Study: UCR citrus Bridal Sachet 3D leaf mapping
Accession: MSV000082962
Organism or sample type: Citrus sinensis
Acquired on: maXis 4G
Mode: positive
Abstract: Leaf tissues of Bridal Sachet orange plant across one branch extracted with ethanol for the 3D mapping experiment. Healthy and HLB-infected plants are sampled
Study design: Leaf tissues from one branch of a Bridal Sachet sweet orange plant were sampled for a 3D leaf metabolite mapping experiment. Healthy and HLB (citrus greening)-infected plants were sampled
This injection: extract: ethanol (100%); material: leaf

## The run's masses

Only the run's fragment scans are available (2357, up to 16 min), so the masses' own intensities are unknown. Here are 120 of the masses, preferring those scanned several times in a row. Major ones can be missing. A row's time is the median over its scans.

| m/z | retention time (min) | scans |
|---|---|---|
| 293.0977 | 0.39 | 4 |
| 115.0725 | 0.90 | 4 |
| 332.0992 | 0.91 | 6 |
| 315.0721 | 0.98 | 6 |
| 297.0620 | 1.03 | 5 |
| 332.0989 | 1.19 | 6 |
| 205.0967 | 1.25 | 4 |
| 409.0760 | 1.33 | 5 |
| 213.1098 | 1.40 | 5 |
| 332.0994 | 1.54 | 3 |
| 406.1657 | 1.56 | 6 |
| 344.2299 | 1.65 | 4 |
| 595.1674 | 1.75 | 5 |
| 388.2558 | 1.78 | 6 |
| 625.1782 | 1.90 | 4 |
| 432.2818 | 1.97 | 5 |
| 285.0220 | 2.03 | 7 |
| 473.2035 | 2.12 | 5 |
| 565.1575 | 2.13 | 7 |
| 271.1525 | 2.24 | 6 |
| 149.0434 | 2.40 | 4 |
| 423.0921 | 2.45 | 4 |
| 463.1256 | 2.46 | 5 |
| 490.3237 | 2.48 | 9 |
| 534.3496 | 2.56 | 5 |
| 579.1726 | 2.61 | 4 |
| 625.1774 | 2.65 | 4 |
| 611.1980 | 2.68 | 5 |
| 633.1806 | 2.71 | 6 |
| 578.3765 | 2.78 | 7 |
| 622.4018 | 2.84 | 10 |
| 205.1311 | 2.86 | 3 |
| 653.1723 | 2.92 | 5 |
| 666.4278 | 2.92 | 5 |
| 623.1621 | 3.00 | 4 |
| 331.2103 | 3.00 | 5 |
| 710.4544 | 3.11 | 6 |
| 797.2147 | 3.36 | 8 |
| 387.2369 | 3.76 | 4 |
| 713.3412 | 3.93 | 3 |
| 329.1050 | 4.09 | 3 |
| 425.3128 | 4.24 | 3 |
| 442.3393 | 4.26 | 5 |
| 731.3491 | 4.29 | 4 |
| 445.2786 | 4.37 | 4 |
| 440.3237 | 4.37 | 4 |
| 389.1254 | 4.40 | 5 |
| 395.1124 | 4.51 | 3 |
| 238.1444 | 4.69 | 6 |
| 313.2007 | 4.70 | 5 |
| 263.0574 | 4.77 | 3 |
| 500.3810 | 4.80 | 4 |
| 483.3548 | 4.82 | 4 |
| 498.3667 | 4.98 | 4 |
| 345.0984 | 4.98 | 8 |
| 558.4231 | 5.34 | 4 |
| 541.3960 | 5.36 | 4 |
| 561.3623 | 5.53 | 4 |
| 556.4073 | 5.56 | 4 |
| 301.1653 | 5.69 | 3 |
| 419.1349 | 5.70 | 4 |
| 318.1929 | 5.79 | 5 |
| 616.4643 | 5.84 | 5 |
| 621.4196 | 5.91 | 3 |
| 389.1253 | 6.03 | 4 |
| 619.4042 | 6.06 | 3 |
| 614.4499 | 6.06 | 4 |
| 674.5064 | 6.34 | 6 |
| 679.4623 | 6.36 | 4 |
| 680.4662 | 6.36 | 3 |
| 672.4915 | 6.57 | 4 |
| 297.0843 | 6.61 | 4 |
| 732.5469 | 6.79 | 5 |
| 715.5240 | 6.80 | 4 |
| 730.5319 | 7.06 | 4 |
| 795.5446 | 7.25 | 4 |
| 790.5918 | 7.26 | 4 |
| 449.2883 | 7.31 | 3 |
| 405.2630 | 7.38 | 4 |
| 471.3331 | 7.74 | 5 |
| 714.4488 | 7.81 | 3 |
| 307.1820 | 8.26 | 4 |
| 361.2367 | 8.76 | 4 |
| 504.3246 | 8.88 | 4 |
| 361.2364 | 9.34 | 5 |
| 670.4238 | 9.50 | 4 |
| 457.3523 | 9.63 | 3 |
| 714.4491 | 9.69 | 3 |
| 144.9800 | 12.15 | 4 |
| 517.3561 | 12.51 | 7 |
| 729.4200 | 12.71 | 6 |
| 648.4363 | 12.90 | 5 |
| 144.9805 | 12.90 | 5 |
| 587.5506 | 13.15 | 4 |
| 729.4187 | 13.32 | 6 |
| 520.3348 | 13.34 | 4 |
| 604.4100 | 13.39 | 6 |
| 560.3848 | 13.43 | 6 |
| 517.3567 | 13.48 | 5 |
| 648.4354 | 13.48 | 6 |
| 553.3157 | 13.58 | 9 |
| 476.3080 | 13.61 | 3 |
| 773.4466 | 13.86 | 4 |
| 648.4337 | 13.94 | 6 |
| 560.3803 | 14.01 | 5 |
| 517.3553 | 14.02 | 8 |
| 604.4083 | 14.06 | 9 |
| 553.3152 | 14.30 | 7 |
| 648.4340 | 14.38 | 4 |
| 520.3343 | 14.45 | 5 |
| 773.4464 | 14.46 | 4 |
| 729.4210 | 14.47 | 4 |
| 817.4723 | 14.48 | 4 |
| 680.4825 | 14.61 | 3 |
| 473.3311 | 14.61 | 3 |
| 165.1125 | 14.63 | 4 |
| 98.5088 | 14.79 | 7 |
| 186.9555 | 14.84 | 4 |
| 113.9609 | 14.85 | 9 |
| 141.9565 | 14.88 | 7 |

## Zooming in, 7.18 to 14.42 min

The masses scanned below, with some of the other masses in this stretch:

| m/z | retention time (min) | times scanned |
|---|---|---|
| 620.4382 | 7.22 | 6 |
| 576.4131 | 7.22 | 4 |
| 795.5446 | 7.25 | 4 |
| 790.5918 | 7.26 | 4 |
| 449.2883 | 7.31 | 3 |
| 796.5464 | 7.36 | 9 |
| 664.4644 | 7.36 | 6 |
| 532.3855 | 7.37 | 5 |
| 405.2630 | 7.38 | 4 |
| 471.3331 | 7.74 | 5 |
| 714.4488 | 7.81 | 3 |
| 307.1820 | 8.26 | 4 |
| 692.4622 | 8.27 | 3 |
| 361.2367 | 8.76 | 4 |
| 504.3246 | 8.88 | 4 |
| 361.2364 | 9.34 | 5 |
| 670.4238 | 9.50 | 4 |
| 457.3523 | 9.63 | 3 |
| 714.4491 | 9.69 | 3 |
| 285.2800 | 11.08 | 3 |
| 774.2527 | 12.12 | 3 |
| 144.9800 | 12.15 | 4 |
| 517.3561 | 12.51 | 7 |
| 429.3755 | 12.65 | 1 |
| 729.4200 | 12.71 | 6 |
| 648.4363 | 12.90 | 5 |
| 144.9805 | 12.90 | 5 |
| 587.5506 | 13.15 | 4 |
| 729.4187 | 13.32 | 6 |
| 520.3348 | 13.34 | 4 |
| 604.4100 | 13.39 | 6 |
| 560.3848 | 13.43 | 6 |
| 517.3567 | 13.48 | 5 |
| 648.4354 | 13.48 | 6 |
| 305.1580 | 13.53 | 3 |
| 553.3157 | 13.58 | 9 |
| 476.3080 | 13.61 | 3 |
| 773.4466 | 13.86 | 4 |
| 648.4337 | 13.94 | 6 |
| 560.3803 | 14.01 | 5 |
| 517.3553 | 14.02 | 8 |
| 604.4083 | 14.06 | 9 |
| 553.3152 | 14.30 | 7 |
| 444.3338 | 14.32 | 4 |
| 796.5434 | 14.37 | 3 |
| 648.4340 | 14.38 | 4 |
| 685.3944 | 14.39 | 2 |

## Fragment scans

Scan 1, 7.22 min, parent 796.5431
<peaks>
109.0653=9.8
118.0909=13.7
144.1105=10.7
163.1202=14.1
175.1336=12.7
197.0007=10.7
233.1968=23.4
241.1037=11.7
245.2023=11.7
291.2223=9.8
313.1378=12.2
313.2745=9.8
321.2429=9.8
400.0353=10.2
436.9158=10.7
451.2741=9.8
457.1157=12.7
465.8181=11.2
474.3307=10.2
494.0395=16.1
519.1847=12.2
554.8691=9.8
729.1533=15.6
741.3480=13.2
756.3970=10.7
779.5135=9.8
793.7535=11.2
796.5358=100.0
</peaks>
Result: Composition C40H78NO14+; not identified further. This scan alone may not settle the call.

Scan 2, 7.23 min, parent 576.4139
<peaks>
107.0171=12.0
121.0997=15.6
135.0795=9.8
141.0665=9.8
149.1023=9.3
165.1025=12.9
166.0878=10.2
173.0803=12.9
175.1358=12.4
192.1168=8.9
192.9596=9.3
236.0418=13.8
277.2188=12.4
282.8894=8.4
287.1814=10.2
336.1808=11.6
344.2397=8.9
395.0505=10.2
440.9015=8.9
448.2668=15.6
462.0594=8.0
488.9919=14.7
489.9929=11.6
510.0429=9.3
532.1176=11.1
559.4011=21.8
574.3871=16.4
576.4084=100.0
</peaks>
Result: Tentative composition C30H58NO9+. This scan alone may not settle the call.

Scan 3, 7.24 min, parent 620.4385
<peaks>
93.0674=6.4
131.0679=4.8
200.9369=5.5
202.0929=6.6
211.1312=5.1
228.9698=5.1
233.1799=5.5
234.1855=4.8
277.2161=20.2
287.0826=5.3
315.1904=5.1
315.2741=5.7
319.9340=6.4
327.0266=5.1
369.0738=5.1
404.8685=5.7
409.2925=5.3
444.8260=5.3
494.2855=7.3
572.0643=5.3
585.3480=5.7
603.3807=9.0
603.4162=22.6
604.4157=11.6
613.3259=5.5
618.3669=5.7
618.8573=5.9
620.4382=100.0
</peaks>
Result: Tentative composition C32H62NO10+. This scan alone may not settle the call.

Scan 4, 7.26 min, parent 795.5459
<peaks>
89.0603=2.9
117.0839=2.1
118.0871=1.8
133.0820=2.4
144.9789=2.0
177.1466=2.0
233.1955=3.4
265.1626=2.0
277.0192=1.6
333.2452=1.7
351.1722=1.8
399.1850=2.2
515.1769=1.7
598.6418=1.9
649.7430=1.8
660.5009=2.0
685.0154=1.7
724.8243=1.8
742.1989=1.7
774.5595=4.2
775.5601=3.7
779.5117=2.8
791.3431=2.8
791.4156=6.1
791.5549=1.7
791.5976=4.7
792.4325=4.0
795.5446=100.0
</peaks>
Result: Small ions: 118.0871 C5H12NO2+, 89.0603 C4H9O2+.

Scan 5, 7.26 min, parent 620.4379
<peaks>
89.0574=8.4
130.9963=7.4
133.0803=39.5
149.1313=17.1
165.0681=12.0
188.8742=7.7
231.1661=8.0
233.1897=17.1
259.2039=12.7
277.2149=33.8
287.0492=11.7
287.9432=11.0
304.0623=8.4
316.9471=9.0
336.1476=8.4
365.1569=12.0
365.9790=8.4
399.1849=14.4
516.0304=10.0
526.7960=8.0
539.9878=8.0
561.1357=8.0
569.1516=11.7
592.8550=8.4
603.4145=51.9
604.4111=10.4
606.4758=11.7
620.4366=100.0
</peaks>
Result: Tentative composition C32H62NO10+.

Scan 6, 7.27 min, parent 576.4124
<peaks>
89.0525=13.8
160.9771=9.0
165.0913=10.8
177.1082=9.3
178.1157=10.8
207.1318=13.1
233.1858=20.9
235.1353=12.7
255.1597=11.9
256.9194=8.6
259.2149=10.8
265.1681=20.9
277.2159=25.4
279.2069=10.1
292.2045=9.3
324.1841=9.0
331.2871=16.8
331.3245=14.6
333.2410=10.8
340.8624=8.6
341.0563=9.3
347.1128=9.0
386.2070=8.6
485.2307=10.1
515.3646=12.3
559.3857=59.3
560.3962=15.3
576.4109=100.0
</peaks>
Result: Composition C30H58NO9+; not identified further. This scan alone may not settle the call.

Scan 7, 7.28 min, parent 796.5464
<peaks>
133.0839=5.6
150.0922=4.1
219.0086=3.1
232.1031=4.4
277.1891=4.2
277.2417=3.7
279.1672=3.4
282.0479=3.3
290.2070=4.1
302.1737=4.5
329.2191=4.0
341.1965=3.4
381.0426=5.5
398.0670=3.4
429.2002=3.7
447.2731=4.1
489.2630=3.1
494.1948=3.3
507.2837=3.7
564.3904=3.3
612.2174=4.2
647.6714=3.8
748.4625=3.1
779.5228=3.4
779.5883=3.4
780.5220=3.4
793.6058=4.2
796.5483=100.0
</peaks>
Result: Tentative composition C40H78NO14+. This scan alone may not settle the call.

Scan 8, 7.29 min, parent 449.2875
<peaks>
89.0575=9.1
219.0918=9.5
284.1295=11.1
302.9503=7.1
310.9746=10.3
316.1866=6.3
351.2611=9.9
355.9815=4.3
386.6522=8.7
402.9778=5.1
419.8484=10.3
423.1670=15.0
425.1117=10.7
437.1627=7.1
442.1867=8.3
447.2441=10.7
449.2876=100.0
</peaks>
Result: Composition C24H42NaO6+; not identified further. Another ion of the same compound would help confirm this.

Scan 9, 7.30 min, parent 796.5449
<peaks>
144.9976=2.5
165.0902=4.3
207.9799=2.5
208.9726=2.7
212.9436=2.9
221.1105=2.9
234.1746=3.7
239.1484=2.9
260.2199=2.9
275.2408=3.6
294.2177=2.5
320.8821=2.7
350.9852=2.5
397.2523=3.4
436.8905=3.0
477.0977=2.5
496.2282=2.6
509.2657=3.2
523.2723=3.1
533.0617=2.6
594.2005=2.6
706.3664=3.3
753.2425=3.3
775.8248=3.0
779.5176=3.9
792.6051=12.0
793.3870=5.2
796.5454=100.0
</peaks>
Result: Tentative composition C40H78NO14+. This scan alone may not settle the call.

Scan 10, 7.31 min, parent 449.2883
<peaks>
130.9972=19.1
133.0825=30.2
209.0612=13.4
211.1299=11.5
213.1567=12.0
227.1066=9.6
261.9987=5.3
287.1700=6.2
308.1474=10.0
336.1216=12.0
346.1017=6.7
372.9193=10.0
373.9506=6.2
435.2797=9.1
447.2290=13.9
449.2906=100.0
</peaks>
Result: Composition C24H42NaO6+; not identified further. Another ion of the same compound would help confirm this.

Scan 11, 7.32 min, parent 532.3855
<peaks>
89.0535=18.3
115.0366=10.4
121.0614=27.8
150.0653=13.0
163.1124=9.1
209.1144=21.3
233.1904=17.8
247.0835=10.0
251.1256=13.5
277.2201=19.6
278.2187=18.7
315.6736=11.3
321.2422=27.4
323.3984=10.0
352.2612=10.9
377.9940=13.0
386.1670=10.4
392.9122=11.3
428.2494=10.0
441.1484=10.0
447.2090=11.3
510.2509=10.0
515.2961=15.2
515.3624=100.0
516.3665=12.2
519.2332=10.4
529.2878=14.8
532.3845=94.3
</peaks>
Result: Composition C28H54NO8+; not identified further. This scan alone may not settle the call.

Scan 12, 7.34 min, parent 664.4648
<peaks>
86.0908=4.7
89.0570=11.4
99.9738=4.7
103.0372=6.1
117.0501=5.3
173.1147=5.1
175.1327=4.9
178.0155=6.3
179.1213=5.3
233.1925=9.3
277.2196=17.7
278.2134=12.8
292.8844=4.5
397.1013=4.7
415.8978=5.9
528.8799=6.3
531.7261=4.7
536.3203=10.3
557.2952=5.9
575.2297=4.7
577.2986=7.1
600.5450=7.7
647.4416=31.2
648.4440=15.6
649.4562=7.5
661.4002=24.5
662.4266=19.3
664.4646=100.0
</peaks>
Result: Tentative composition C34H66NO11+. This scan alone may not settle the call.

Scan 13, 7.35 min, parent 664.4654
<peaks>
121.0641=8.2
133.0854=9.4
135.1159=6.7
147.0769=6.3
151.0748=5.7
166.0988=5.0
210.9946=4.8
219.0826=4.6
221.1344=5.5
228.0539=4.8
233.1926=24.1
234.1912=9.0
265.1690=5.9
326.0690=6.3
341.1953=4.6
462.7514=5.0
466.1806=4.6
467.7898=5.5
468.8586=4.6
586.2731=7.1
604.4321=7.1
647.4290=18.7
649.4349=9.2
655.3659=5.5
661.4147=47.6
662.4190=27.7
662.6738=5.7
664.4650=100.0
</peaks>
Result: Tentative composition C34H66NO11+. This scan alone may not settle the call.

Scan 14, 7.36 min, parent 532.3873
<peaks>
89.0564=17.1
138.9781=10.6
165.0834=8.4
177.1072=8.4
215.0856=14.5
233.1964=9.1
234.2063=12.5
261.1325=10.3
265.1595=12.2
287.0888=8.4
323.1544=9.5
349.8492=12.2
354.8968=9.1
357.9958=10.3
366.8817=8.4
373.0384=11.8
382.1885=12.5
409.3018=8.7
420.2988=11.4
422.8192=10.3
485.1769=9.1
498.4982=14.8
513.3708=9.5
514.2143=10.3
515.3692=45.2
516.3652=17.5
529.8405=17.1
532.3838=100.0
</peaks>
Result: Composition C28H54NO8+; not identified further. This scan alone may not settle the call.

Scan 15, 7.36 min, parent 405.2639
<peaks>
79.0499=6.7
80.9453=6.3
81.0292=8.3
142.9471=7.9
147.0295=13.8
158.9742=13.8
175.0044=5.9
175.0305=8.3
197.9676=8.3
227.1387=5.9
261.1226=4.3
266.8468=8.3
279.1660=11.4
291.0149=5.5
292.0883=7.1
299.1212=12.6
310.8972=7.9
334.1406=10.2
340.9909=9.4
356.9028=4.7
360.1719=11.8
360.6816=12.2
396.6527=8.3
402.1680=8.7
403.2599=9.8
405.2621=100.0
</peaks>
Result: Tentative composition C22H38NaO5+. Another ion of the same compound would help confirm this.

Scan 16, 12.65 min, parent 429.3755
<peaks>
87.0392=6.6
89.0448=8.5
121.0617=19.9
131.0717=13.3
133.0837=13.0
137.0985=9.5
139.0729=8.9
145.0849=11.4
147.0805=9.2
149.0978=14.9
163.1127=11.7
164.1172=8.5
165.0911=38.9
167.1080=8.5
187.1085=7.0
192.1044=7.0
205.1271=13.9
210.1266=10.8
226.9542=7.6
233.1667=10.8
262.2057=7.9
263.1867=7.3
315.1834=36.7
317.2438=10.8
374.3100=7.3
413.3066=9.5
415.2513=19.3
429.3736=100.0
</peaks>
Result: Tentative composition C29H49O2+. This scan alone may not settle the call.

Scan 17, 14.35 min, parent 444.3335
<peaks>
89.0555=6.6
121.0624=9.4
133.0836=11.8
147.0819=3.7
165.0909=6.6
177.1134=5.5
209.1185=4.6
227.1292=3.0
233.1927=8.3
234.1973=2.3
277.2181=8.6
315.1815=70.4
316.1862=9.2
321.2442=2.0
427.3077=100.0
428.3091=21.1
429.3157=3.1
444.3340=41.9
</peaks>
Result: Likely CC(C)(C)CC(C)(C)c1ccc(OCCOCCOCCOCCOCCO)cc1 (C24H42O6, [M+NH4]+). Likely class: Benzene and substituted derivatives.
Assigned peaks:
  165.0909 = C10H13O2+
  315.1815 = C16H27O6+ (piece *c1ccc(OCCOCCOCCOCCOCCO)cc1)
  427.3077 = C24H43O6+ (loss of NH3)
  444.3340 = C24H46NO6+ precursor
Structure candidates for C24H42O6 [M+NH4]+, most likely first:
  CC(C)(C)CC(C)(C)c1ccc(OCCOCCOCCOCCOCCO)cc1 0.75
  CCCCCC(C)(C)c1ccc(OCCOCCOCCOCCOCCO)cc1 0.05
  something else 0.20

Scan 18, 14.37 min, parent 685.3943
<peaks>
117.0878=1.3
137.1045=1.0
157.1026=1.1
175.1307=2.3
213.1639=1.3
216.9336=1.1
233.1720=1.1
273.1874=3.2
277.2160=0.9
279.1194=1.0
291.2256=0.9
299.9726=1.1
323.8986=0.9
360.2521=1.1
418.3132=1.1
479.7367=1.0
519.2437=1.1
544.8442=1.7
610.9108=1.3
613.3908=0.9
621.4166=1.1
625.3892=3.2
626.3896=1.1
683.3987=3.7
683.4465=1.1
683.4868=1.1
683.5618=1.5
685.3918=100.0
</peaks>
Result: Composition C34H62KO11+; not identified further. Another ion of the same compound would help confirm this.

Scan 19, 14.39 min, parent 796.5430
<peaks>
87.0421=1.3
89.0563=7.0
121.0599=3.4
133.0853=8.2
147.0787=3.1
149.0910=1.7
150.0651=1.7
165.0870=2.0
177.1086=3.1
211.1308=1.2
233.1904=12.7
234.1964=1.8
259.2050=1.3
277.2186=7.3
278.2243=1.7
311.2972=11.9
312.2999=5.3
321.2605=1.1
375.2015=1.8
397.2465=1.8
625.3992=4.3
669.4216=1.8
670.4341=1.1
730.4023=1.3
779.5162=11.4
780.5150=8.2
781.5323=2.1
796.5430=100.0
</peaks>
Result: Tentative composition C40H78NO14+.
Assigned peaks:
  133.0853 = C6H13O3+
  147.0787 = C10H11O+
  211.1308 = C12H19O3+
  233.1904 = C16H25O+
  259.2050 = C18H27O+
  321.2605 = C17H37O5+
  375.2015 = C18H31O8+
  670.4341 = C32H64NO13+
  779.5162 = C40H75O14+ (loss of NH3)
  780.5150 = C39H74NO14+ (loss of CH4)
  796.5430 = C40H78NO14+ precursor

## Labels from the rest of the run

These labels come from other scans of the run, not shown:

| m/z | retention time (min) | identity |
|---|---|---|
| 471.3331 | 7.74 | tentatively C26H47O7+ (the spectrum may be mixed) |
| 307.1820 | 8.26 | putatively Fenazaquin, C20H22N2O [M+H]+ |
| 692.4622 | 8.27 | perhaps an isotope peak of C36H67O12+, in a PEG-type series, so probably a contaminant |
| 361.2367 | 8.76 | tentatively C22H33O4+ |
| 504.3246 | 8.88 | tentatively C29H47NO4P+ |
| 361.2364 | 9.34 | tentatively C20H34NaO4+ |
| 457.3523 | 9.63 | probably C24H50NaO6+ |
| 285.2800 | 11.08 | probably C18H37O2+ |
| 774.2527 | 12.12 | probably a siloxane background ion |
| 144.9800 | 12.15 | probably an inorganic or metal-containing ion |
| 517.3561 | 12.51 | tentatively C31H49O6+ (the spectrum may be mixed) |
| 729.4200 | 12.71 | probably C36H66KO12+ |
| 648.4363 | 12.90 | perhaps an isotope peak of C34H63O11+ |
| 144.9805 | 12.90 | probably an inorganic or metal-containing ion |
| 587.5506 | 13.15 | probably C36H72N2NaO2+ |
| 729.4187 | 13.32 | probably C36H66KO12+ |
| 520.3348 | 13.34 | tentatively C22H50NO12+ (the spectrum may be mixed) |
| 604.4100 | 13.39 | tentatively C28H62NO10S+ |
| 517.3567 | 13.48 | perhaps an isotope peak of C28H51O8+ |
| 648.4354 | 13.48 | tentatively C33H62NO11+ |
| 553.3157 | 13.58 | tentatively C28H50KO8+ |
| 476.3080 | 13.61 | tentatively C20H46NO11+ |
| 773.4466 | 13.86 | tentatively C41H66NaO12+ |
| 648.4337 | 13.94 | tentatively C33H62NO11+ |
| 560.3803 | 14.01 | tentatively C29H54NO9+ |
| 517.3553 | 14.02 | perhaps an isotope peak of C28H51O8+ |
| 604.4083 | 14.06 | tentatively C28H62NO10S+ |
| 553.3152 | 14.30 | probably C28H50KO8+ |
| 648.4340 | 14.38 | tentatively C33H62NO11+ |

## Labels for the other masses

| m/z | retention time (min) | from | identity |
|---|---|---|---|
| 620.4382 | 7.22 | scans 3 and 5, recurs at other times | tentatively C32H62NO10+ (perhaps background, or a peak's tail) |
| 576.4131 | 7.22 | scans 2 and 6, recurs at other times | tentatively C30H58NO9+ (perhaps background, or a peak's tail) |
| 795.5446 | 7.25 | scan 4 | not assigned |
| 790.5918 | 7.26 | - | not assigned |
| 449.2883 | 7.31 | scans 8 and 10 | probably C24H42NaO6+ |
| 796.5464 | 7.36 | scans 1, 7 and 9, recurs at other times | probably C40H78NO14+ (perhaps background, or a peak's tail) |
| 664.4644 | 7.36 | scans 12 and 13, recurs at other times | tentatively C34H66NO11+ (perhaps background, or a peak's tail) |
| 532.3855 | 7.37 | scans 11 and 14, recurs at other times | probably C28H54NO8+ (perhaps background, or a peak's tail) |
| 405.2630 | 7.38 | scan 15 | tentatively C22H38NaO5+ |
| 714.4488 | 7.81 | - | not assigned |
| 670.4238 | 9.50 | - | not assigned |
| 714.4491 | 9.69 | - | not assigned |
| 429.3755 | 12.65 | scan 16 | tentatively C29H49O2+ |
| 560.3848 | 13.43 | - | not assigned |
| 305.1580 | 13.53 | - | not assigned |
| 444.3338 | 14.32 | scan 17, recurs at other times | likely CC(C)(C)CC(C)(C)c1ccc(OCCOCCOCCOCCOCCO)cc1, C24H42O6 [M+NH4]+, usually a lab contaminant (perhaps background, or a peak's tail) |
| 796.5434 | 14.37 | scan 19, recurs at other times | tentatively C40H78NO14+ (perhaps background, or a peak's tail) |
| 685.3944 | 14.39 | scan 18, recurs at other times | probably C34H62KO11+ (perhaps background, or a peak's tail) |